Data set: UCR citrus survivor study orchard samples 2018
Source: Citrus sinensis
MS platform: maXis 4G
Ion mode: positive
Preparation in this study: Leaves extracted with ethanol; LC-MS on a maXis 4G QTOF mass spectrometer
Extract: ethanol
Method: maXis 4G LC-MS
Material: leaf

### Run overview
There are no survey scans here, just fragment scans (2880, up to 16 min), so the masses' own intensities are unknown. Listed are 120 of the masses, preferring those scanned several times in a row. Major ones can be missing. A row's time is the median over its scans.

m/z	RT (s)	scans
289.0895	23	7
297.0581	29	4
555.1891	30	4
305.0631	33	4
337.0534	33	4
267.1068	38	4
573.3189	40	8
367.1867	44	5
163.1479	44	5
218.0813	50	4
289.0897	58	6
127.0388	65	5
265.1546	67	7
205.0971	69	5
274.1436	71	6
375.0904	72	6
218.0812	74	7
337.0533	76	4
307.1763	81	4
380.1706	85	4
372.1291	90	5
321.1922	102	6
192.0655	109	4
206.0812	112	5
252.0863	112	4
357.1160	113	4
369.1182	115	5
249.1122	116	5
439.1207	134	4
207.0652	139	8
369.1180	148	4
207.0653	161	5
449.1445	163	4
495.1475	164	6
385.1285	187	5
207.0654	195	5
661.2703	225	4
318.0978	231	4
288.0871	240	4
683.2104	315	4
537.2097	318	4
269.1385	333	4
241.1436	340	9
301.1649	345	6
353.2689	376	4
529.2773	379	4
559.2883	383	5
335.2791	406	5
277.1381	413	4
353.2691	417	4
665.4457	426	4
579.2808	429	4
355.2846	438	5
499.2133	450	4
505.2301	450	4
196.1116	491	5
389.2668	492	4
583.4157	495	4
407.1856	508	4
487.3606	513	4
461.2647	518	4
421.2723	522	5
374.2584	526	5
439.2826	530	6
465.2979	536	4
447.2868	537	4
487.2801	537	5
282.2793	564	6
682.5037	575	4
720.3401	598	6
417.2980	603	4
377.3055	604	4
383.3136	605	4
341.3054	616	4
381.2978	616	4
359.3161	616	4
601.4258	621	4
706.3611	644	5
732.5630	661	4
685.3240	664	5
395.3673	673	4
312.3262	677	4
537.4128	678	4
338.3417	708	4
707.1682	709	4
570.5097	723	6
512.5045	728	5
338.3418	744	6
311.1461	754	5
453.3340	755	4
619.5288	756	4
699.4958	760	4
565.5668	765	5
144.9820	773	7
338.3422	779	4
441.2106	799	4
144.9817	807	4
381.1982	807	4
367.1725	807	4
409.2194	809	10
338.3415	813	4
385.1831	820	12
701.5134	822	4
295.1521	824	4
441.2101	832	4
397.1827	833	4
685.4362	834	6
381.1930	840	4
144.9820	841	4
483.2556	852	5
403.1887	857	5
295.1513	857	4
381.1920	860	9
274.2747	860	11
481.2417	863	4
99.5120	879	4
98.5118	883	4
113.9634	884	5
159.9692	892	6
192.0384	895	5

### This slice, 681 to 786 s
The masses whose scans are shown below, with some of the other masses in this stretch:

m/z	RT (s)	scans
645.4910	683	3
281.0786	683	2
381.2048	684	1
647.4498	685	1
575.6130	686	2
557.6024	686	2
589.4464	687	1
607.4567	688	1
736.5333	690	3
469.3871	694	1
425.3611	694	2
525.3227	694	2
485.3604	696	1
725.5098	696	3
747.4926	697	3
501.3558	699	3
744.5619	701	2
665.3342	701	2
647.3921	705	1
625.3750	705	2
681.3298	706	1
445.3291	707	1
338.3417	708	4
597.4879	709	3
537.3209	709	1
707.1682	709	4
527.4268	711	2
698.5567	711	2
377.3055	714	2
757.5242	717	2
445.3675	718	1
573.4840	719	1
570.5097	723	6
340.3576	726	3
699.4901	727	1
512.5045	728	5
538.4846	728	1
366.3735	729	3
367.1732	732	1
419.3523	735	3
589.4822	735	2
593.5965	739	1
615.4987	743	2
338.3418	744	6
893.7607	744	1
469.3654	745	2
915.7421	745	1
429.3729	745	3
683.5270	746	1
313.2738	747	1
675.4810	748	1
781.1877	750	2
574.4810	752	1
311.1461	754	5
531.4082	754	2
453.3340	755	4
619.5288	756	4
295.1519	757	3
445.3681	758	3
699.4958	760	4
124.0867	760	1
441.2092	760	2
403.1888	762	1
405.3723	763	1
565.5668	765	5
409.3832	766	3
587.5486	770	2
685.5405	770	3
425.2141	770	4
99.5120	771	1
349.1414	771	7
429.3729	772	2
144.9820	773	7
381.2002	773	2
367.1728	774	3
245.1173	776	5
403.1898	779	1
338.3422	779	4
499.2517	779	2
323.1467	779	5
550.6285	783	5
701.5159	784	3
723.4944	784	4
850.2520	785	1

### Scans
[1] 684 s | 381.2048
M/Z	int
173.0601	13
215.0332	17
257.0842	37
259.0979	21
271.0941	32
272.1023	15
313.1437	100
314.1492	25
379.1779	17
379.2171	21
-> Tentative composition C22H30NaO4+. This scan alone may not settle the call.

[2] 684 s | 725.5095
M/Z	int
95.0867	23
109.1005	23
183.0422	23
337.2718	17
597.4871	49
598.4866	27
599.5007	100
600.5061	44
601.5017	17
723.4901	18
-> Likely formula C41H73O8P ([M+H]+, ion C41H74O8P+). (p = 0.74).
Ranked candidates for C41H73O8P [M+H]+: CCCCCC=CCC=CCCCCCCCC(=O)OCC(COP(=O)(O)OCC)OC(=O)CCCCCCCC=CCC=CCCCCC (0.15); CCC=CCC=CCC=CCCCCCCCCCC(=O)OC(COC(=O)CCCCCCCC=CCCCCCC)COP(=O)(O)OCC (0.05); none of these (0.80)
Assigned peaks: m/z 109.1005 C8H13+; m/z 183.0422 C5H12O5P+; m/z 599.5007 C39H67O4+

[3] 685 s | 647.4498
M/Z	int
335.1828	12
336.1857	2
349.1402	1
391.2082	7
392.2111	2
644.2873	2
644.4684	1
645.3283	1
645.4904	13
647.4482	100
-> Tentative composition C36H64NaO8+. (p = 0.60).
Assigned peaks: m/z 335.1828 C17H28NaO5+; m/z 391.2082 C20H32NaO6+; m/z 647.4482 C36H64NaO8+ precursor

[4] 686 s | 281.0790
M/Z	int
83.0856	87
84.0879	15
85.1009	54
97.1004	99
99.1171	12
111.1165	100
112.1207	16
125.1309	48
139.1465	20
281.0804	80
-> Small ions: 111.1165 C8H15+, 99.1171 C7H15+, 85.1009 C6H13+, 83.0856 C6H11+. No confident formula. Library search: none.

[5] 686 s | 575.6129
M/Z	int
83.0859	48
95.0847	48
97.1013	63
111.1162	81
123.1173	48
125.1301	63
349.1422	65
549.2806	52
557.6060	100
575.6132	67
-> Small ions: 123.1173 C9H15+, 111.1162 C8H15+, 97.1013 C7H13+, 83.0859 C6H11+. No confident formula. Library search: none.

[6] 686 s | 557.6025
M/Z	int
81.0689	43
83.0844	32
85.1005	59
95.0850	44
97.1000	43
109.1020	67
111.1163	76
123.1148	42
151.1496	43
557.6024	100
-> Tentative composition C40H77+. This scan alone may not settle the call.

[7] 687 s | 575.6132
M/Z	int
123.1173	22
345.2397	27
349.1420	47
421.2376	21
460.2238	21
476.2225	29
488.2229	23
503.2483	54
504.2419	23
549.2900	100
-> Tentative composition C40H79O+. This scan alone may not settle the call. Much of the strong signal is not assigned to this ion.

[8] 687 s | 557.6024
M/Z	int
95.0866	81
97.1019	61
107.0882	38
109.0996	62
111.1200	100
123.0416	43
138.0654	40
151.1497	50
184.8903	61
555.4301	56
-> Tentative composition C40H77+. This scan alone may not settle the call.

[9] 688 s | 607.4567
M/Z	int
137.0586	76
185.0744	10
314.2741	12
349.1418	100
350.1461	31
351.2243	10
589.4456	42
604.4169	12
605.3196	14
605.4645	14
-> The ion is C36H63O7+. This scan alone may not settle the call. Much of the strong signal is not assigned to this ion.

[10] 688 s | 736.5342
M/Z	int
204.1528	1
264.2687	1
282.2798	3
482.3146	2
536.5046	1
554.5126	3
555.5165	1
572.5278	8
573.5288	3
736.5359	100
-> Tentative composition C40H75NNaO9+. This scan alone may not settle the call.

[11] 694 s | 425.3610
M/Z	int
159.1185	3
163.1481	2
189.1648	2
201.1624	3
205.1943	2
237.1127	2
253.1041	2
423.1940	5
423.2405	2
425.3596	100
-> Small ions: 163.1481 C12H19+. No confident formula. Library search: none.

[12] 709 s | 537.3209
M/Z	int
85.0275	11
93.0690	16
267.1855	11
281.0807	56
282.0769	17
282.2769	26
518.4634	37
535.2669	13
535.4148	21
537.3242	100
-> No confident formula. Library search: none.

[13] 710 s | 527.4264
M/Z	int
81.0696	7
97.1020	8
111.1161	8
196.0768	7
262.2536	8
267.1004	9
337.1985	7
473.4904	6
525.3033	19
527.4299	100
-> Small ions: 81.0696 C6H9+. No confident formula. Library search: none.

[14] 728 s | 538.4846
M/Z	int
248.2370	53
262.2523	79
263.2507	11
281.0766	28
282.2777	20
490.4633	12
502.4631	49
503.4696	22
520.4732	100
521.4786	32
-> The ion is C33H64NO4+. (p = 1.00).
Assigned peaks: m/z 248.2370 C17H30N+; m/z 262.2523 C18H32N+; m/z 490.4633 C32H60NO2+; m/z 502.4631 C33H60NO2+; m/z 503.4696 C33H61NO2+•; m/z 520.4732 C33H62NO3+

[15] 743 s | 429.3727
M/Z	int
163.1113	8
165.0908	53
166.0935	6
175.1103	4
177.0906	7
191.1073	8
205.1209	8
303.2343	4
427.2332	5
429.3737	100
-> The ion is C29H49O2+. (p = 0.98). Class: Prenol lipids.
Ranked candidates for C29H48O2 [M+H]+: Cc1c(C)c2c(c(C)c1O)CCC(C)(C=CCC(C)CCCC(C)CCCC(C)C)O2 (0.26); none of these (0.74)
Assigned peaks: m/z 163.1113 C11H15O+; m/z 165.0908 C10H13O2+; m/z 177.0906 C11H13O2+; m/z 191.1073 C12H15O2+; m/z 429.3737 C29H49O2+ precursor

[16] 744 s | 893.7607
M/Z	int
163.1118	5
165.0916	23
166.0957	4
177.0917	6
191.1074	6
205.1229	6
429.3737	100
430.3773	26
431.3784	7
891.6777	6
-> The ion is C58H101O6+. (p = 0.97).
Assigned peaks: m/z 163.1118 C11H15O+; m/z 165.0916 C10H13O2+; m/z 177.0917 C11H13O2+; m/z 191.1074 C12H15O2+; m/z 205.1229 C13H17O2+; m/z 429.3737 C29H49O2+

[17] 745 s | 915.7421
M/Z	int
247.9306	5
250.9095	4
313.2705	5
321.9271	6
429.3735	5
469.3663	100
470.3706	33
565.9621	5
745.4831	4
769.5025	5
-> Tentative composition C58H100NaO6+. (p = 0.61).
Assigned peaks: m/z 429.3735 C29H49O2+

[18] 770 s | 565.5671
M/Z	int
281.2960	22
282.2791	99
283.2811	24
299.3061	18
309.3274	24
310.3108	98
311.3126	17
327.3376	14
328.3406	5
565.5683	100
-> [M+H]+ of C36H72N2O2; probably N-[2-(hexadecanoylamino)ethyl]octadecanamide, CCCCCCCCCCCCCCCCCC(=O)NCCNC(=O)CCCCCCCCCCCCCCC or a near isomer. (p = 0.73). Class: Fatty Acyls.
Assigned peaks: m/z 281.2960 C18H37N2+; m/z 282.2791 C18H36NO+; m/z 299.3061 C18H39N2O+; m/z 309.3274 C20H41N2+; m/z 310.3108 C20H40NO+; m/z 327.3376 C20H43N2O+; m/z 565.5683 C36H73N2O2+ precursor

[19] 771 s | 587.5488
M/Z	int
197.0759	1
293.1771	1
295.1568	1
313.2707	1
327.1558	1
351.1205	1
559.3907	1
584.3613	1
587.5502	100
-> Appears at about the same time as scan 18, and the two masses fit one molecule, C36H72N2O2, as [M+H]+ there and [M+Na]+ here. That would make the ion C36H72N2NaO2+.

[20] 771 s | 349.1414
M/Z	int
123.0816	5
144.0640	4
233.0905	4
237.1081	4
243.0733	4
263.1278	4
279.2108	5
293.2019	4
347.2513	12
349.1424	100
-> Tentative composition C20H22NaO4+. This scan alone may not settle the call.

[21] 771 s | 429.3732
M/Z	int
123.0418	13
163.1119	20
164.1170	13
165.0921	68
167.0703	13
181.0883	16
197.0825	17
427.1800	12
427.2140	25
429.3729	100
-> The ion is C29H49O2+. This scan alone may not settle the call.

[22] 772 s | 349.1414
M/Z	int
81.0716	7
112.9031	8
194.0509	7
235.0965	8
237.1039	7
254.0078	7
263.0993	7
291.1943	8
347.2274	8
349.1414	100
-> Tentative composition C20H22NaO4+. This scan alone may not settle the call.

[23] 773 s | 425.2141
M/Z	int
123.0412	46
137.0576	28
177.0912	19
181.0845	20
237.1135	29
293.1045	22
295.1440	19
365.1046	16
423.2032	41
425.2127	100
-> Tentative composition C20H34NaO8+. This scan alone may not settle the call.

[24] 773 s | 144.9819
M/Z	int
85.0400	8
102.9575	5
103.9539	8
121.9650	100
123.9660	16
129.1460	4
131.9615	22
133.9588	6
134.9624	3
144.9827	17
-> Likely inorganic or metal-containing ion. (p = 0.80)

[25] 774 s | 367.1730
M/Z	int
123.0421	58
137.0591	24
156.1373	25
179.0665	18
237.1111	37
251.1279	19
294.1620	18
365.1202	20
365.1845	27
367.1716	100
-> Tentative composition C17H28NaO7+. This spectrum alone may not be enough to confirm it.

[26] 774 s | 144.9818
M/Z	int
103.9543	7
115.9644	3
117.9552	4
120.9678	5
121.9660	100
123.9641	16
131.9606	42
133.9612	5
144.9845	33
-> Likely inorganic or metal-containing ion. (p = 0.80)

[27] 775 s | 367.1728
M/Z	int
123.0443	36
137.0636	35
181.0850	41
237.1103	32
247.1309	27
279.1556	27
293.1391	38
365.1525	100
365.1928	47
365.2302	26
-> Small ions: 123.0443 C7H7O2+. No confident formula. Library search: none.

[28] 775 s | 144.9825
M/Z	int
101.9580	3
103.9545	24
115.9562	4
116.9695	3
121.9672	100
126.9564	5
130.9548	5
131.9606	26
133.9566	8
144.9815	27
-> Probably not a sample metabolite as such: iron adduct ion, FeC3H7NO2+. This scan alone may not settle the call. (p = 0.93)

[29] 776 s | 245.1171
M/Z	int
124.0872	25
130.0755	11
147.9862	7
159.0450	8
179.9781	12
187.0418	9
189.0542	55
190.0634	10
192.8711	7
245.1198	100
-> Precursor loses C4H8 to 189.0542. No confident formula. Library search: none.

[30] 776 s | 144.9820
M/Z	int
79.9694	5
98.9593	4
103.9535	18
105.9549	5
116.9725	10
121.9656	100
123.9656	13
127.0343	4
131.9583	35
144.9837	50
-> Likely inorganic or metal-containing ion. (p = 0.80)

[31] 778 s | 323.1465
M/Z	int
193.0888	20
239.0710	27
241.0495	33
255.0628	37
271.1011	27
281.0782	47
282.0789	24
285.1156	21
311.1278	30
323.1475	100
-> Tentative composition C15H24NaO6+. This spectrum alone may not be enough to confirm it. Much of the strong signal is not assigned to this ion.

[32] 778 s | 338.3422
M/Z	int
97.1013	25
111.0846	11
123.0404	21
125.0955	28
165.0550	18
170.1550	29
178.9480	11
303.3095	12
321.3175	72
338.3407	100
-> Tentative composition C22H44NO+. This scan alone may not settle the call.

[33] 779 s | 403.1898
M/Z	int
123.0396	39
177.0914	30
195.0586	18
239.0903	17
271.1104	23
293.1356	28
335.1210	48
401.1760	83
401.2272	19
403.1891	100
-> Tentative composition C24H28NaO4+. This ion alone may not settle the call.

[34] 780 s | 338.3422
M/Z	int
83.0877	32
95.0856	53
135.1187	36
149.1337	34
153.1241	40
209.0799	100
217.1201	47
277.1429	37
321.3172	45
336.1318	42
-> Small ions: 95.0856 C7H11+. No confident formula. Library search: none.

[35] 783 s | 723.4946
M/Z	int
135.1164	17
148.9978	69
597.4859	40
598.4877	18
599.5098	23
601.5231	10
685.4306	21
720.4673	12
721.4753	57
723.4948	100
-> Tentative composition C39H73NaO8P+.

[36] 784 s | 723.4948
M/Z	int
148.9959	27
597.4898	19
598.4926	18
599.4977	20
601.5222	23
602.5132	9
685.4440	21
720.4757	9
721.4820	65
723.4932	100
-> Tentative composition C39H73NaO8P+. This scan alone may not settle the call.

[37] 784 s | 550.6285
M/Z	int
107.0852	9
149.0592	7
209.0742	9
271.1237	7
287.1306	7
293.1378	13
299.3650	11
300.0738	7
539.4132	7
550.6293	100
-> Tentative composition C38H80N+.

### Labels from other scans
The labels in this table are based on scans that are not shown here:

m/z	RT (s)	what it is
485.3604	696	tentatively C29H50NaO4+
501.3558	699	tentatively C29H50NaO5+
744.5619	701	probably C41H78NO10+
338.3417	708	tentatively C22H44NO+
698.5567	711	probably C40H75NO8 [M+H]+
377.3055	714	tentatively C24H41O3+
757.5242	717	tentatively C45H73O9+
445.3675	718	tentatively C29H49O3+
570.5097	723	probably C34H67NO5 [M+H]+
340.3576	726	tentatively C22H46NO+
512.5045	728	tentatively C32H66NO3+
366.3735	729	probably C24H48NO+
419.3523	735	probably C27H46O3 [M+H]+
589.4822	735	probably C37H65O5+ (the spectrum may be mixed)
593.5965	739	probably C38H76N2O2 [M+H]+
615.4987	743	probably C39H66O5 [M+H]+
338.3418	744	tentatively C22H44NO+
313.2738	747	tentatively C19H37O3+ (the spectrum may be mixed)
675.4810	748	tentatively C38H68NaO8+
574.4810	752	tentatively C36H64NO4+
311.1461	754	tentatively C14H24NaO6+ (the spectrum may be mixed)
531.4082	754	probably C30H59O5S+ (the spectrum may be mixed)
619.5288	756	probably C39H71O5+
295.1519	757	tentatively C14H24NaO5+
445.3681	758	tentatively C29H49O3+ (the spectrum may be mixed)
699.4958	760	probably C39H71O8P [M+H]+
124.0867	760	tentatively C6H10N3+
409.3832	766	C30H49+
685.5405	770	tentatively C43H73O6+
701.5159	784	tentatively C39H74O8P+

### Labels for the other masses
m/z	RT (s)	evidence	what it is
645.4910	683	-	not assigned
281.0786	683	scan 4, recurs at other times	not assigned (perhaps background, or a peak's tail)
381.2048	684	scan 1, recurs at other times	tentatively C22H30NaO4+ (perhaps background, or a peak's tail)
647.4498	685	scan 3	tentatively C36H64NaO8+
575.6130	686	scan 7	tentatively C40H79O+ (the spectrum may be mixed)
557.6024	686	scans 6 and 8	tentatively C40H77+
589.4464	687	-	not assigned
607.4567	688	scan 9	probably C36H63O7+ (the spectrum may be mixed)
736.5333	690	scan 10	tentatively C40H75NNaO9+
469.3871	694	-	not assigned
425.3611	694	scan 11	not assigned
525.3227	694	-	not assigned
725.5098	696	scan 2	probably C41H73O8P [M+H]+
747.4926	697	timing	probably [M+Na]+ of the molecule that gives 725.5098 (C41H73O8P)
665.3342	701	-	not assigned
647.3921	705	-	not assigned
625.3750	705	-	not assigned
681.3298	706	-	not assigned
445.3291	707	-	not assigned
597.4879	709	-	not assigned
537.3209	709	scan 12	not assigned
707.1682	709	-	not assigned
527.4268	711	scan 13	not assigned
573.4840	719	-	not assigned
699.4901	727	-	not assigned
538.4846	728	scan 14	C33H64NO4+
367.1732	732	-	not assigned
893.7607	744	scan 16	C58H101O6+
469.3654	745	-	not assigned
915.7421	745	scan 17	tentatively C58H100NaO6+
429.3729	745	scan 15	C29H49O2+
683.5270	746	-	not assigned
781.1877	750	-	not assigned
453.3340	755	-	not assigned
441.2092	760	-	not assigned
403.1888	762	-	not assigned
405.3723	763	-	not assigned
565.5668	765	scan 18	likely N-[2-(hexadecanoylamino)ethyl]octadecanamide or an isomer, C36H72N2O2 [M+H]+, usually a lab contaminant
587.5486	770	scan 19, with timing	probably [M+Na]+ of the molecule that gives 565.5668 (likely N-[2-(hexadecanoylamino)ethyl]octadecanamide or an isomer), usually a lab contaminant
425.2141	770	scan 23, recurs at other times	tentatively C20H34NaO8+ (perhaps background, or a peak's tail)
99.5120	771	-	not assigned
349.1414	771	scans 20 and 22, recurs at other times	tentatively C20H22NaO4+ (perhaps background, or a peak's tail)
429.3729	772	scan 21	probably C29H49O2+
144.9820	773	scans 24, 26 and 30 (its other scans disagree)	probably an inorganic or metal-containing ion
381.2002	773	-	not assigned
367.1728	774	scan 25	tentatively C17H28NaO7+
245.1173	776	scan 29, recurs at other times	not assigned (perhaps background, or a peak's tail)
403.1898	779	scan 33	tentatively C24H28NaO4+
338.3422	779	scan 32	tentatively C22H44NO+
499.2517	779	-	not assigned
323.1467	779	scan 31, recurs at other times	tentatively C15H24NaO6+ (the spectrum may be mixed) (perhaps background, or a peak's tail)
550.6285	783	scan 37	tentatively C38H80N+
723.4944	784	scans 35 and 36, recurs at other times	tentatively C39H73NaO8P+ (perhaps background, or a peak's tail)
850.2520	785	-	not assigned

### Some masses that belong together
- At 696 s, 2 masses probably come from one molecule, C41H73O8P: 725.5098 [M+H]+ and 747.4926 [M+Na]+.
- At 765 s, 2 masses probably come from one molecule, likely N-[2-(hexadecanoylamino)ethyl]octadecanamide or an isomer (C36H72N2O2), usually a lab contaminant: 565.5668 [M+H]+ and 587.5486 [M+Na]+.